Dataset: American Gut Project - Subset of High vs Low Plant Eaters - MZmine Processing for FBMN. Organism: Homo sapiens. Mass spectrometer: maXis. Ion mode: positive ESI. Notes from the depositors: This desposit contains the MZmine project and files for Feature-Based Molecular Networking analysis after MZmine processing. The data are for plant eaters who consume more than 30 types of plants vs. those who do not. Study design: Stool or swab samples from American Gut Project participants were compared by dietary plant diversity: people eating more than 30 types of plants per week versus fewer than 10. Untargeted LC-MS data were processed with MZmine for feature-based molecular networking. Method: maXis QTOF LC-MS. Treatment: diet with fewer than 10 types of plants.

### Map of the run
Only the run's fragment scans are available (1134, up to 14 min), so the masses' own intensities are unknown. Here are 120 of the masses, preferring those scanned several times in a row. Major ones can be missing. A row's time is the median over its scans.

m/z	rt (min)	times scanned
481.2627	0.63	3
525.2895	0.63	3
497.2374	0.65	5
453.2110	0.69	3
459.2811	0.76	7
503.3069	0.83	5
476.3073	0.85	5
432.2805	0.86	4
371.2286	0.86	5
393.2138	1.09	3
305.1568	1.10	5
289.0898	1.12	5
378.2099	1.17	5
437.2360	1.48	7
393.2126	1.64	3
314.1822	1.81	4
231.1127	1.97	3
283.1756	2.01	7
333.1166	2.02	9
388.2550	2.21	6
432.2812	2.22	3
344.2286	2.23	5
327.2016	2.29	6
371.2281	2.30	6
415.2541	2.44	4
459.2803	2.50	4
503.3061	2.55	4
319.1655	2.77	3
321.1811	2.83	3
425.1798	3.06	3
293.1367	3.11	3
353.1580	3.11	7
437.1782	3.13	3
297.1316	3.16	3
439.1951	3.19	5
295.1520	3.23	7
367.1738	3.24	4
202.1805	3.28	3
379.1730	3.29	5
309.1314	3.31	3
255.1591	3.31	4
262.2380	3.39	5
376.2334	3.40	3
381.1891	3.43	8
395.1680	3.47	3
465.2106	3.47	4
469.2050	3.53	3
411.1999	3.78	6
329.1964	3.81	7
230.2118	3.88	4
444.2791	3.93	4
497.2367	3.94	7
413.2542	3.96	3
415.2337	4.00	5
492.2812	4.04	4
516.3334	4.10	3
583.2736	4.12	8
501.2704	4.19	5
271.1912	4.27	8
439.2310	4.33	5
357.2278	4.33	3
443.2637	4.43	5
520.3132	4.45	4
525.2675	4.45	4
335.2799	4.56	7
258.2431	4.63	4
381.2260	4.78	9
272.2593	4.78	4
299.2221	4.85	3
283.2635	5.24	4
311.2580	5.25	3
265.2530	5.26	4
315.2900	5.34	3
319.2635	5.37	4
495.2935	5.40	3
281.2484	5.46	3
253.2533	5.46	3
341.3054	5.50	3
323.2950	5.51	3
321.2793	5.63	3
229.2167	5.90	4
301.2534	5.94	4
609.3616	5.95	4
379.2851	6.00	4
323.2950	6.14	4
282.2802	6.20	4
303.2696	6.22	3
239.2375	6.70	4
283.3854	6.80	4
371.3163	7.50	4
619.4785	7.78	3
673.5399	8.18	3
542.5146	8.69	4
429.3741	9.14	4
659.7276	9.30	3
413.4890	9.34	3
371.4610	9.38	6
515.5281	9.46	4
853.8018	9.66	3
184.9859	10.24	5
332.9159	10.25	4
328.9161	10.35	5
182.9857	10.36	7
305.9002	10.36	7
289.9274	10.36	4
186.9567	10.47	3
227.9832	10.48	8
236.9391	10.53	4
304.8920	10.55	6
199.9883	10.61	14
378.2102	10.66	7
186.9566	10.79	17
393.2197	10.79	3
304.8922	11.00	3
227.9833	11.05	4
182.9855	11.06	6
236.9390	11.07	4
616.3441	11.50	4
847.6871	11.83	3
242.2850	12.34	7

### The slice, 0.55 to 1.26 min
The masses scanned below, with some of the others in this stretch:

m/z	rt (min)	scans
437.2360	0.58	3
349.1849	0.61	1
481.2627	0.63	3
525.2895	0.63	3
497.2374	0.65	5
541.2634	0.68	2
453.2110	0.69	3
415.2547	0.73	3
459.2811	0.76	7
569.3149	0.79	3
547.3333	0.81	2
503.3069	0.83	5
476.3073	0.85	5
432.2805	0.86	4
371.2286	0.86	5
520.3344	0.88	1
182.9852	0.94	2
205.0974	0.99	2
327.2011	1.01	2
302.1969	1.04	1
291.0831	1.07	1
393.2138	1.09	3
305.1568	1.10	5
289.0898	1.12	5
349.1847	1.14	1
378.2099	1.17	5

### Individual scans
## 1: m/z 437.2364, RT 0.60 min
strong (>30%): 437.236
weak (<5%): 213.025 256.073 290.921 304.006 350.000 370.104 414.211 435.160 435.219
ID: The ion is C18H38NaO10+. Another ion of the same compound would help confirm this.

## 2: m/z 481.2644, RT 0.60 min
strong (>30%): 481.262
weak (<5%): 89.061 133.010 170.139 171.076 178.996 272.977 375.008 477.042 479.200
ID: Best ion formula, uncertain: C20H42NaO11+. This scan alone may not settle the call.

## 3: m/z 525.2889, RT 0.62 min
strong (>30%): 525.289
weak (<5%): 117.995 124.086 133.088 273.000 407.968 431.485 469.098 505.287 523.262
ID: The ion is C22H46NaO12+. Another ion of the same compound would help confirm this.

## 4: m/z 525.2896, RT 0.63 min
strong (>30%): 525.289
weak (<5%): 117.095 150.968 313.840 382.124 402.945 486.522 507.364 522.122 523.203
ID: The ion is C22H46NaO12+. Another ion of the same compound would help confirm this.

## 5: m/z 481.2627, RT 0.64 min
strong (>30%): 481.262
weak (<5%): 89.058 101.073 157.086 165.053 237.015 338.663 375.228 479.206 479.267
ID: Best ion formula, uncertain: C20H42NaO11+. This scan alone may not settle the call.

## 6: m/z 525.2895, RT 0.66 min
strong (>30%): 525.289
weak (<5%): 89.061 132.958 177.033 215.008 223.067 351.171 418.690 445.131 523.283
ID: Best ion formula, uncertain: C22H46NaO12+. Another ion of the same compound would help confirm this.

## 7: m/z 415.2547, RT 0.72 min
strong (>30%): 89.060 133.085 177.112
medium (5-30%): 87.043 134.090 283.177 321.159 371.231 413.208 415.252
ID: Likely Nonaethylene glycol, OCCOCCOCCOCCOCCOCCOCCOCCOCCO (C18H38O10, [M+H]+).
Chance of each structure for C18H38O10 [M+H]+: Nonaethylene glycol, OCCOCCOCCOCCOCCOCCOCCOCCOCCO (82%); not listed (18%)
Peaks: 87.043 C4H7O2+; 89.060 C4H9O2+ (*CCOCCO); 133.085 C6H13O3+ (*CCOCCOCCO); 177.112 C8H17O4+ (*CCOCCOCCOCCO); 415.252 precursor

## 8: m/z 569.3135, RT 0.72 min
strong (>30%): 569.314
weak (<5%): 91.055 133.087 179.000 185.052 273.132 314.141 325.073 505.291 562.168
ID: The ion is C24H50NaO13+. Another ion of the same compound would help confirm this.

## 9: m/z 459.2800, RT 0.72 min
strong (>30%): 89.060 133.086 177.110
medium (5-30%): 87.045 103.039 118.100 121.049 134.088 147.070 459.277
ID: Likely decaethylene glycol, OCCOCCOCCOCCOCCOCCOCCOCCOCCOCCO (C20H42O11, [M+H]+). Class: Organooxygen compounds.
Chance of each structure for C20H42O11 [M+H]+: decaethylene glycol, OCCOCCOCCOCCOCCOCCOCCOCCOCCOCCO (74%); not listed (26%)
Peaks: 87.045 C4H7O2+; 89.060 C4H9O2+ (*CCOCCO); 103.039 C4H7O3+; 121.049 C4H9O4+; 133.086 C6H13O3+ (*CCOCCOCCO); 459.277 precursor

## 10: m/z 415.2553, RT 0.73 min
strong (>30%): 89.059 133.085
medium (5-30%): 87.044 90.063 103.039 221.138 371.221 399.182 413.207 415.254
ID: Likely Nonaethylene glycol, OCCOCCOCCOCCOCCOCCOCCOCCOCCO (C18H38O10, [M+H]+).
Chance of each structure for C18H38O10 [M+H]+: Nonaethylene glycol, OCCOCCOCCOCCOCCOCCOCCOCCOCCO (79%); not listed (21%)
Peaks: 87.044 C4H7O2+; 89.059 C4H9O2+ (*CCOCCO); 103.039 C4H7O3+; 133.085 C6H13O3+ (*CCOCCOCCO); 221.138 C10H21O5+ (*CCOCCOCCOCCOCCO); 415.254 precursor

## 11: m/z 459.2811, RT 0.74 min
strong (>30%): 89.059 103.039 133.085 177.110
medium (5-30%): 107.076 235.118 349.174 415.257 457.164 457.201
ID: [M+H]+ of C20H42O11; best candidate, uncertain: decaethylene glycol, OCCOCCOCCOCCOCCOCCOCCOCCOCCOCCO. Class: Organooxygen compounds.
Chance of each structure for C20H42O11 [M+H]+: decaethylene glycol, OCCOCCOCCOCCOCCOCCOCCOCCOCCOCCO (52%); not listed (48%)
Peaks: 89.059 C4H9O2+; 103.039 C4H7O3+; 133.085 C6H13O3+; 235.118 C10H19O6+

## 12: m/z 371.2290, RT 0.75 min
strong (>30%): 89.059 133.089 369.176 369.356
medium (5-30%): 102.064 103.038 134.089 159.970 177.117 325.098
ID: Best ion formula, uncertain: C16H35O9+. This scan alone may not settle the call. Much of the strong signal is not assigned to this ion.

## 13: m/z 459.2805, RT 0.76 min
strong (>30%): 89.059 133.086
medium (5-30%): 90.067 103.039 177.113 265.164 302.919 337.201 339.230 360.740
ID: Likely decaethylene glycol, OCCOCCOCCOCCOCCOCCOCCOCCOCCOCCO (C20H42O11, [M+H]+).
Chance of each structure for C20H42O11 [M+H]+: decaethylene glycol, OCCOCCOCCOCCOCCOCCOCCOCCOCCOCCO (80%); not listed (20%)
Peaks: 89.059 C4H9O2+ (*CCOCCO); 103.039 C4H7O3+; 133.086 C6H13O3+ (*CCOCCOCCO); 265.164 C12H25O6+ (*CCOCCOCCOCCOCCOCCO)

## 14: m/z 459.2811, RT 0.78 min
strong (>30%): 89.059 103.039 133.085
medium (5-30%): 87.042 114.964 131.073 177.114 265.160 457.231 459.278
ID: Likely decaethylene glycol, OCCOCCOCCOCCOCCOCCOCCOCCOCCOCCO (C20H42O11, [M+H]+). Class: Organooxygen compounds.
Chance of each structure for C20H42O11 [M+H]+: decaethylene glycol, OCCOCCOCCOCCOCCOCCOCCOCCOCCOCCO (82%); not listed (18%)
Peaks: 89.059 C4H9O2+ (*CCOCCO); 103.039 C4H7O3+; 133.085 C6H13O3+ (*CCOCCOCCO); 459.278 precursor

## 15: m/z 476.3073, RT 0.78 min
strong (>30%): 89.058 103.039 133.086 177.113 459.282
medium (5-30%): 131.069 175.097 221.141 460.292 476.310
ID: Likely decaethylene glycol, OCCOCCOCCOCCOCCOCCOCCOCCOCCOCCO (C20H42O11, [M+NH4]+).

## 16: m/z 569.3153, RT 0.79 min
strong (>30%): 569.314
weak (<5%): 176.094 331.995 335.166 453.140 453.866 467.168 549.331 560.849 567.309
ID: Best ion formula, uncertain: C24H50NaO13+. Another ion of the same compound would help confirm this.

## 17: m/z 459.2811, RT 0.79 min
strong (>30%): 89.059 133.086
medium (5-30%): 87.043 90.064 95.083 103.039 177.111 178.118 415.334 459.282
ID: Likely decaethylene glycol, OCCOCCOCCOCCOCCOCCOCCOCCOCCOCCO (C20H42O11, [M+H]+). Class: Organooxygen compounds.
Chance of each structure for C20H42O11 [M+H]+: decaethylene glycol, OCCOCCOCCOCCOCCOCCOCCOCCOCCOCCO (82%); not listed (18%)
Peaks: 87.043 C4H7O2+; 89.059 C4H9O2+ (*CCOCCO); 103.039 C4H7O3+; 133.086 C6H13O3+ (*CCOCCOCCO); 459.282 precursor

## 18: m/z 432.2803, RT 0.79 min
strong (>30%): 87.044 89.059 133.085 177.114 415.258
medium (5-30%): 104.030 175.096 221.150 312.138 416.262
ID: Best ion formula, uncertain: C18H42NO10+.
Peaks: 87.044 C4H7O2+; 89.059 C4H9O2+; 133.085 C6H13O3+; 175.096 C8H15O4+; 177.114 C11H15NO+•

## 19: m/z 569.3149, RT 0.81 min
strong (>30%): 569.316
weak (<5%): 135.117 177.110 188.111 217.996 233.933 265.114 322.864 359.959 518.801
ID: Best ion formula, uncertain: C24H50NaO13+. Another ion of the same compound would help confirm this.

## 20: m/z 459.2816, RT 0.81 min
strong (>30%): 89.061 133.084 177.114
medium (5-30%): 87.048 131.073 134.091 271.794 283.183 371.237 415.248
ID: The ion is C20H43O11+. Much of the strong signal is not assigned to this ion.

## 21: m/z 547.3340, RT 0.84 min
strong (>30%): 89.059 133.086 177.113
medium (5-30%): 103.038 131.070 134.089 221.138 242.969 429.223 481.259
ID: Likely dodecaethylene glycol, OCCOCCOCCOCCOCCOCCOCCOCCOCCOCCOCCOCCO (C24H50O13, [M+H]+). Class: Organooxygen compounds.
Chance of each structure for C24H50O13 [M+H]+: dodecaethylene glycol, OCCOCCOCCOCCOCCOCCOCCOCCOCCOCCOCCOCCO (79%); OCCOCCOCCOCCOCCOCCCCOCCOCCOCCOCCOCCOO (6%); not listed (15%)
Peaks: 89.059 C4H9O2+ (*CCOCCO); 103.038 C4H7O3+; 131.070 C6H11O3+; 133.086 C6H13O3+ (*CCOCCOCCO); 177.113 C8H17O4+ (*CCOCCOCCOCCO); 221.138 C10H21O5+ (*CCOCCOCCOCCOCCO)

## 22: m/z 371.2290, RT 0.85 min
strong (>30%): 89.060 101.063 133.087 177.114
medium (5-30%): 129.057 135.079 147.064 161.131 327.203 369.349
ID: Best ion formula, uncertain: C16H35O9+. This scan alone may not settle the call.

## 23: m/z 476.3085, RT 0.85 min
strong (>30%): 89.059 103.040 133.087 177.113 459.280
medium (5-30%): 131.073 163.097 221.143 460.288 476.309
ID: Best ion formula, uncertain: C20H46NO11+.
Peaks: 89.059 C4H9O2+; 163.097 C7H15O4+; 177.113 C11H15NO+•; 459.280 C20H43O11+; 476.309 precursor

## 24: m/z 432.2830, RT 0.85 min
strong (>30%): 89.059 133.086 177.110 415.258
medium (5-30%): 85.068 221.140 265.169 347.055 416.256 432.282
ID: Best ion formula, uncertain: C18H42NO10+. This scan alone may not settle the call.

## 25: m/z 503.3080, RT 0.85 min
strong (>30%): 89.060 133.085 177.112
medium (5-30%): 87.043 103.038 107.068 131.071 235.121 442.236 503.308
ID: Likely undecaethylene glycol, OCCOCCOCCOCCOCCOCCOCCOCCOCCOCCOCCO (C22H46O12, [M+H]+). Class: Organooxygen compounds.
Chance of each structure for C22H46O12 [M+H]+: undecaethylene glycol, OCCOCCOCCOCCOCCOCCOCCOCCOCCOCCOCCO (83%); not listed (17%)
Peaks: 89.060 C4H9O2+ (*CCOCCO); 103.038 C4H7O3+; 177.112 C8H17O4+ (*CCOCCOCCOCCO); 503.308 precursor

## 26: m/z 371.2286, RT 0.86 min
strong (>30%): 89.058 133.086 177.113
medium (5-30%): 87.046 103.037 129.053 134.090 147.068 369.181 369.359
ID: Best ion formula, uncertain: C16H35O9+. This scan alone may not settle the call.

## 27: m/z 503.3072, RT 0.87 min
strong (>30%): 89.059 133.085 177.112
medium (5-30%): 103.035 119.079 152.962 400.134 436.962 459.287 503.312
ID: Likely undecaethylene glycol, OCCOCCOCCOCCOCCOCCOCCOCCOCCOCCOCCO (C22H46O12, [M+H]+). Class: Organooxygen compounds.
Chance of each structure for C22H46O12 [M+H]+: undecaethylene glycol, OCCOCCOCCOCCOCCOCCOCCOCCOCCOCCOCCO (83%); not listed (17%)
Peaks: 89.059 C4H9O2+ (*CCOCCO); 133.085 C6H13O3+ (*CCOCCOCCO); 177.112 C8H17O4+ (*CCOCCOCCOCCO)

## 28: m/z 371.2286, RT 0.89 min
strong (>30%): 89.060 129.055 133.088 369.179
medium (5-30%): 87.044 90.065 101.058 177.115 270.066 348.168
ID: Best ion formula, uncertain: C16H35O9+. This scan alone may not settle the call. Much of the strong signal is not assigned to this ion.

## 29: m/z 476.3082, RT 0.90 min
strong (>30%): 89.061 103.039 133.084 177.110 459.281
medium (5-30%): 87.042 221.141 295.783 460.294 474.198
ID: The ion is C20H46NO11+. This scan alone may not settle the call.

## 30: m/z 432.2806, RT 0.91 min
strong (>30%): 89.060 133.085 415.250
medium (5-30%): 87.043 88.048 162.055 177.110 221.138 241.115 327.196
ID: Best ion formula, uncertain: C18H42NO10+.
Peaks: 87.043 C4H7O2+; 89.060 C4H9O2+; 133.085 C6H13O3+; 162.055 C9H8NO2+; 221.138 C10H21O5+

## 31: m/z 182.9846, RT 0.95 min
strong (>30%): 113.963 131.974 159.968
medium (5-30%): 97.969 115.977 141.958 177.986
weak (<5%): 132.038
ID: Likely inorganic or metal-containing ion.

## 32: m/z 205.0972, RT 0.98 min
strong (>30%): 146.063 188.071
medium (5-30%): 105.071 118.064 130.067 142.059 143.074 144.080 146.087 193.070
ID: Likely Tryptophan, NC(Cc1c[nH]c2ccccc12)C(=O)O (C11H12N2O2, [M+H]+). Class: Indoles and derivatives. This scan alone may not settle the call.
Chance of each structure for C11H12N2O2 [M+H]+: Tryptophan, NC(Cc1c[nH]c2ccccc12)C(=O)O (83%); not listed (17%)
Peaks: 118.064 C8H8N+ (*c1c[nH]c2ccccc12); 144.080 C10H10N+; 188.071 C11H10NO2+

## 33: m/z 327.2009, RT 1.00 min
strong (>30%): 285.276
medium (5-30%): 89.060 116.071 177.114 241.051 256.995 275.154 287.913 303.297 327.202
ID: Best ion formula, uncertain: C14H31O8+. Much of the strong signal is not assigned to this ion.

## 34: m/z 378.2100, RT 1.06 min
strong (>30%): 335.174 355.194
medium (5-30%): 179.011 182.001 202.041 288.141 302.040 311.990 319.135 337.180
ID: Precursor loses C3H9N to 319.135.

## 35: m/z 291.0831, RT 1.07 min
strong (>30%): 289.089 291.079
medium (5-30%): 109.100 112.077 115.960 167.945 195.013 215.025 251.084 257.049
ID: Small ions: 109.100 C8H13+.

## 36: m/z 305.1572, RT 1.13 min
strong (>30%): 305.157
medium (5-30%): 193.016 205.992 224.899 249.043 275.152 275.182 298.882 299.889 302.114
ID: Unassigned.

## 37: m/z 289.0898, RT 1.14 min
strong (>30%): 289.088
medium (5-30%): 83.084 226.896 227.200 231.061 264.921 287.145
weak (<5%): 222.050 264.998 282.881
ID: No annotation.

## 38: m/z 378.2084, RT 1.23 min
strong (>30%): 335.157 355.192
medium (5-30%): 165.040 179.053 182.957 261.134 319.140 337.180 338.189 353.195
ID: Unassigned.

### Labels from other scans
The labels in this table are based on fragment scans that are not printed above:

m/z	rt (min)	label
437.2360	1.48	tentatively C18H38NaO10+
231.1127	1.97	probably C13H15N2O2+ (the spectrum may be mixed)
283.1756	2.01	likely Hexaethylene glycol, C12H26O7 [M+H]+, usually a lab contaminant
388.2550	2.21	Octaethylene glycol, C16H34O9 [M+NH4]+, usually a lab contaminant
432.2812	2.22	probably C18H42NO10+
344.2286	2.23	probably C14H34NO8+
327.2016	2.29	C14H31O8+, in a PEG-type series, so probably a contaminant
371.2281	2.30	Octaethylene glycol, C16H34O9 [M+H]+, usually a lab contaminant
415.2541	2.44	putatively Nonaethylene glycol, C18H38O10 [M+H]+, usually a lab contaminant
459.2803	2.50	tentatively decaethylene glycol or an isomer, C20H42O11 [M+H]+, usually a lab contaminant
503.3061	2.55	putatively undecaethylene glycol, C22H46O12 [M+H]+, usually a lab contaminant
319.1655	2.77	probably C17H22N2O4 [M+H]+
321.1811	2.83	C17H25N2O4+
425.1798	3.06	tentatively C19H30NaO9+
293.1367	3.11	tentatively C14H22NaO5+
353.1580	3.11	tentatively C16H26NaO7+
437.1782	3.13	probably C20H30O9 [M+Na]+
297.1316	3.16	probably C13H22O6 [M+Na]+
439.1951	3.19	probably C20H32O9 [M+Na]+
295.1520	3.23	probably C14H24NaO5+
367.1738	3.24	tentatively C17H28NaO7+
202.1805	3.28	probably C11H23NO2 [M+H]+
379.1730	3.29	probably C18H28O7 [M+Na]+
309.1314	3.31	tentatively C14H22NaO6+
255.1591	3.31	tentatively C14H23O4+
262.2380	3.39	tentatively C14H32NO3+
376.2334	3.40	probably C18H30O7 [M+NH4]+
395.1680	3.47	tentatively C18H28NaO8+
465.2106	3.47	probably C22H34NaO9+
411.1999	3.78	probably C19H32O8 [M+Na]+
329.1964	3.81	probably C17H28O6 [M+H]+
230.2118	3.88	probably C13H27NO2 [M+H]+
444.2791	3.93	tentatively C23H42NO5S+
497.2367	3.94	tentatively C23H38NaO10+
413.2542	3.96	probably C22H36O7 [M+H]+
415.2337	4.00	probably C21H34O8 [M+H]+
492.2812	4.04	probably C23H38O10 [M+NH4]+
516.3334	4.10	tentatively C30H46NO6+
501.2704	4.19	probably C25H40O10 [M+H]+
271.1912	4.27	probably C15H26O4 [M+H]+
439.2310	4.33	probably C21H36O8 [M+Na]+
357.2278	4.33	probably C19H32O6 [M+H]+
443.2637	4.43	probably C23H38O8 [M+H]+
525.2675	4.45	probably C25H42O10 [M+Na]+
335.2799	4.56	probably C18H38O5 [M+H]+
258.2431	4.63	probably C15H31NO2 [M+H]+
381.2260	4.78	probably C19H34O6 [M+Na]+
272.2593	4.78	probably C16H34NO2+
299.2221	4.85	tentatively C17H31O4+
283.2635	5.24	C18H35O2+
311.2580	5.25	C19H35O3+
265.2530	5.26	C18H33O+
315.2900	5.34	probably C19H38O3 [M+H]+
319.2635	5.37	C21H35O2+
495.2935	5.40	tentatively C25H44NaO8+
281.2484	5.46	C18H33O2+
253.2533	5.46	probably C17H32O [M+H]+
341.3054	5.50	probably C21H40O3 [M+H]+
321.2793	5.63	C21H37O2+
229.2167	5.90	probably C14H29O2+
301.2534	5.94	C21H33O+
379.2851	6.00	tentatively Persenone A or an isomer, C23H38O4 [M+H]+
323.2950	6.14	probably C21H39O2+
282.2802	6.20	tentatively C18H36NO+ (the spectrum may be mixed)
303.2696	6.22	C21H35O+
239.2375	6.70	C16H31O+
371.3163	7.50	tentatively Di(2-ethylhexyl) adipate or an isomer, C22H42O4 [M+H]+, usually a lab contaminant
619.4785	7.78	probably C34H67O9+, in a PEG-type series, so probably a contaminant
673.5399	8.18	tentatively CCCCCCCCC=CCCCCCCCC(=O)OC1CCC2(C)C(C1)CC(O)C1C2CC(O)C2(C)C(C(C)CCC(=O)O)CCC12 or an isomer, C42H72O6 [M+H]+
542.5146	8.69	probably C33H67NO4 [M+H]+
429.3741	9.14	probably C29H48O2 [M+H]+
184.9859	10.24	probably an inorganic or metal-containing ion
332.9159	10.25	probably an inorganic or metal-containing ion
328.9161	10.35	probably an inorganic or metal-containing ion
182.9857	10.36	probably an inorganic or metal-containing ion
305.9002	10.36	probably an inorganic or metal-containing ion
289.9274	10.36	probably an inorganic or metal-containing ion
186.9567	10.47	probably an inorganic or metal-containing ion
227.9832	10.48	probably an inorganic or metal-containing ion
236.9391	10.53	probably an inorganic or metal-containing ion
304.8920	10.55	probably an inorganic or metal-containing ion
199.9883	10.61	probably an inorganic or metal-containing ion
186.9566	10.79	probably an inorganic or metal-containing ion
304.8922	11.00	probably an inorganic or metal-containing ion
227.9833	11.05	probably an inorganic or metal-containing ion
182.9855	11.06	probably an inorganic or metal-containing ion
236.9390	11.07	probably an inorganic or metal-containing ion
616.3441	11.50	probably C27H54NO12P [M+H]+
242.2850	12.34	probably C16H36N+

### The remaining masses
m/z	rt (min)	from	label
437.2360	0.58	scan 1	probably C18H38NaO10+
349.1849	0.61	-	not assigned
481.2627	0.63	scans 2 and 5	tentatively C20H42NaO11+
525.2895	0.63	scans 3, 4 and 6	probably C22H46NaO12+
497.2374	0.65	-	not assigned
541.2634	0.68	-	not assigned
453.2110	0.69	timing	probably [M+K]+ of the molecule that gives 415.2547 (likely Nonaethylene glycol), usually a lab contaminant
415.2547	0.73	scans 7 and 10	likely Nonaethylene glycol, C18H38O10 [M+H]+, usually a lab contaminant
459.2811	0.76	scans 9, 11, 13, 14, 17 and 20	likely decaethylene glycol, C20H42O11 [M+H]+, usually a lab contaminant
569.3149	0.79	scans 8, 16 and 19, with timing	probably [M+Na]+ of the molecule that gives 547.3333 (likely dodecaethylene glycol), usually a lab contaminant
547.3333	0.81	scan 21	likely dodecaethylene glycol, C24H50O13 [M+H]+, usually a lab contaminant
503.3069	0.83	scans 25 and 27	likely undecaethylene glycol, C22H46O12 [M+H]+, usually a lab contaminant
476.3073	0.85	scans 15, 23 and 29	likely decaethylene glycol, C20H42O11 [M+NH4]+, usually a lab contaminant
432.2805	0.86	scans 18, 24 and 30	tentatively C18H42NO10+
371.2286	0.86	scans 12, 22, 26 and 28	tentatively C16H35O9+ (the spectrum may be mixed), in a PEG-type series, so probably a contaminant
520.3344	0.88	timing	probably [M+NH4]+ of the molecule that gives 503.3069 (likely undecaethylene glycol), usually a lab contaminant
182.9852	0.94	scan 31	probably an inorganic or metal-containing ion
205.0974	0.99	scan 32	likely Tryptophan, C11H12N2O2 [M+H]+
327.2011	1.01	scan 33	tentatively C14H31O8+ (the spectrum may be mixed), in a PEG-type series, so probably a contaminant
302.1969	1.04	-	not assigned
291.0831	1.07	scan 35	not assigned
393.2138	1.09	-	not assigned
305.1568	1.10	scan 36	not assigned
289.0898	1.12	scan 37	not assigned
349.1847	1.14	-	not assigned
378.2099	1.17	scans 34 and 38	not assigned
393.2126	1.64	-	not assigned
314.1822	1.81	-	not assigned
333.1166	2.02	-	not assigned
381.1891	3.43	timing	probably [M+Na]+ of the molecule that gives 376.2334 (C18H30O7)
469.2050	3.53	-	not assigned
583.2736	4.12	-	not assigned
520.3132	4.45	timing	probably [M+NH4]+ of the molecule that gives 525.2675 (C25H42O10)
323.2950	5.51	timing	probably [M+H-H2O]+ of the molecule that gives 341.3054 (C21H40O3)
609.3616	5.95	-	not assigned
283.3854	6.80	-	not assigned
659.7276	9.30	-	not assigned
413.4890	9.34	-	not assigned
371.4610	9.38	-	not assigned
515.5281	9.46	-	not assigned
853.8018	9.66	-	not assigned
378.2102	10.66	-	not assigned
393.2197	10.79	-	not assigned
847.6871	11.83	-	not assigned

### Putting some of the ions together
- At 0.73 min, 2 masses probably come from one molecule, likely Nonaethylene glycol (C18H38O10), usually a lab contaminant: 415.2547 [M+H]+ and 453.2110 [M+K]+.
- At 0.81 min, 2 masses probably come from one molecule, likely dodecaethylene glycol (C24H50O13), usually a lab contaminant: 547.3333 [M+H]+ and 569.3149 [M+Na]+.
- At 0.83 min, 2 masses probably come from one molecule, likely undecaethylene glycol (C22H46O12), usually a lab contaminant: 503.3069 [M+H]+ and 520.3344 [M+NH4]+.
- At 3.40 min, 2 masses probably come from one molecule, C18H30O7: 376.2334 [M+NH4]+ and 381.1891 [M+Na]+.
- At 4.45 min, 2 masses probably come from one molecule, C25H42O10: 525.2675 [M+Na]+ and 520.3132 [M+NH4]+.
- At 5.50 min, 2 masses probably come from one molecule, C21H40O3: 341.3054 [M+H]+ and 323.2950 [M+H-H2O]+.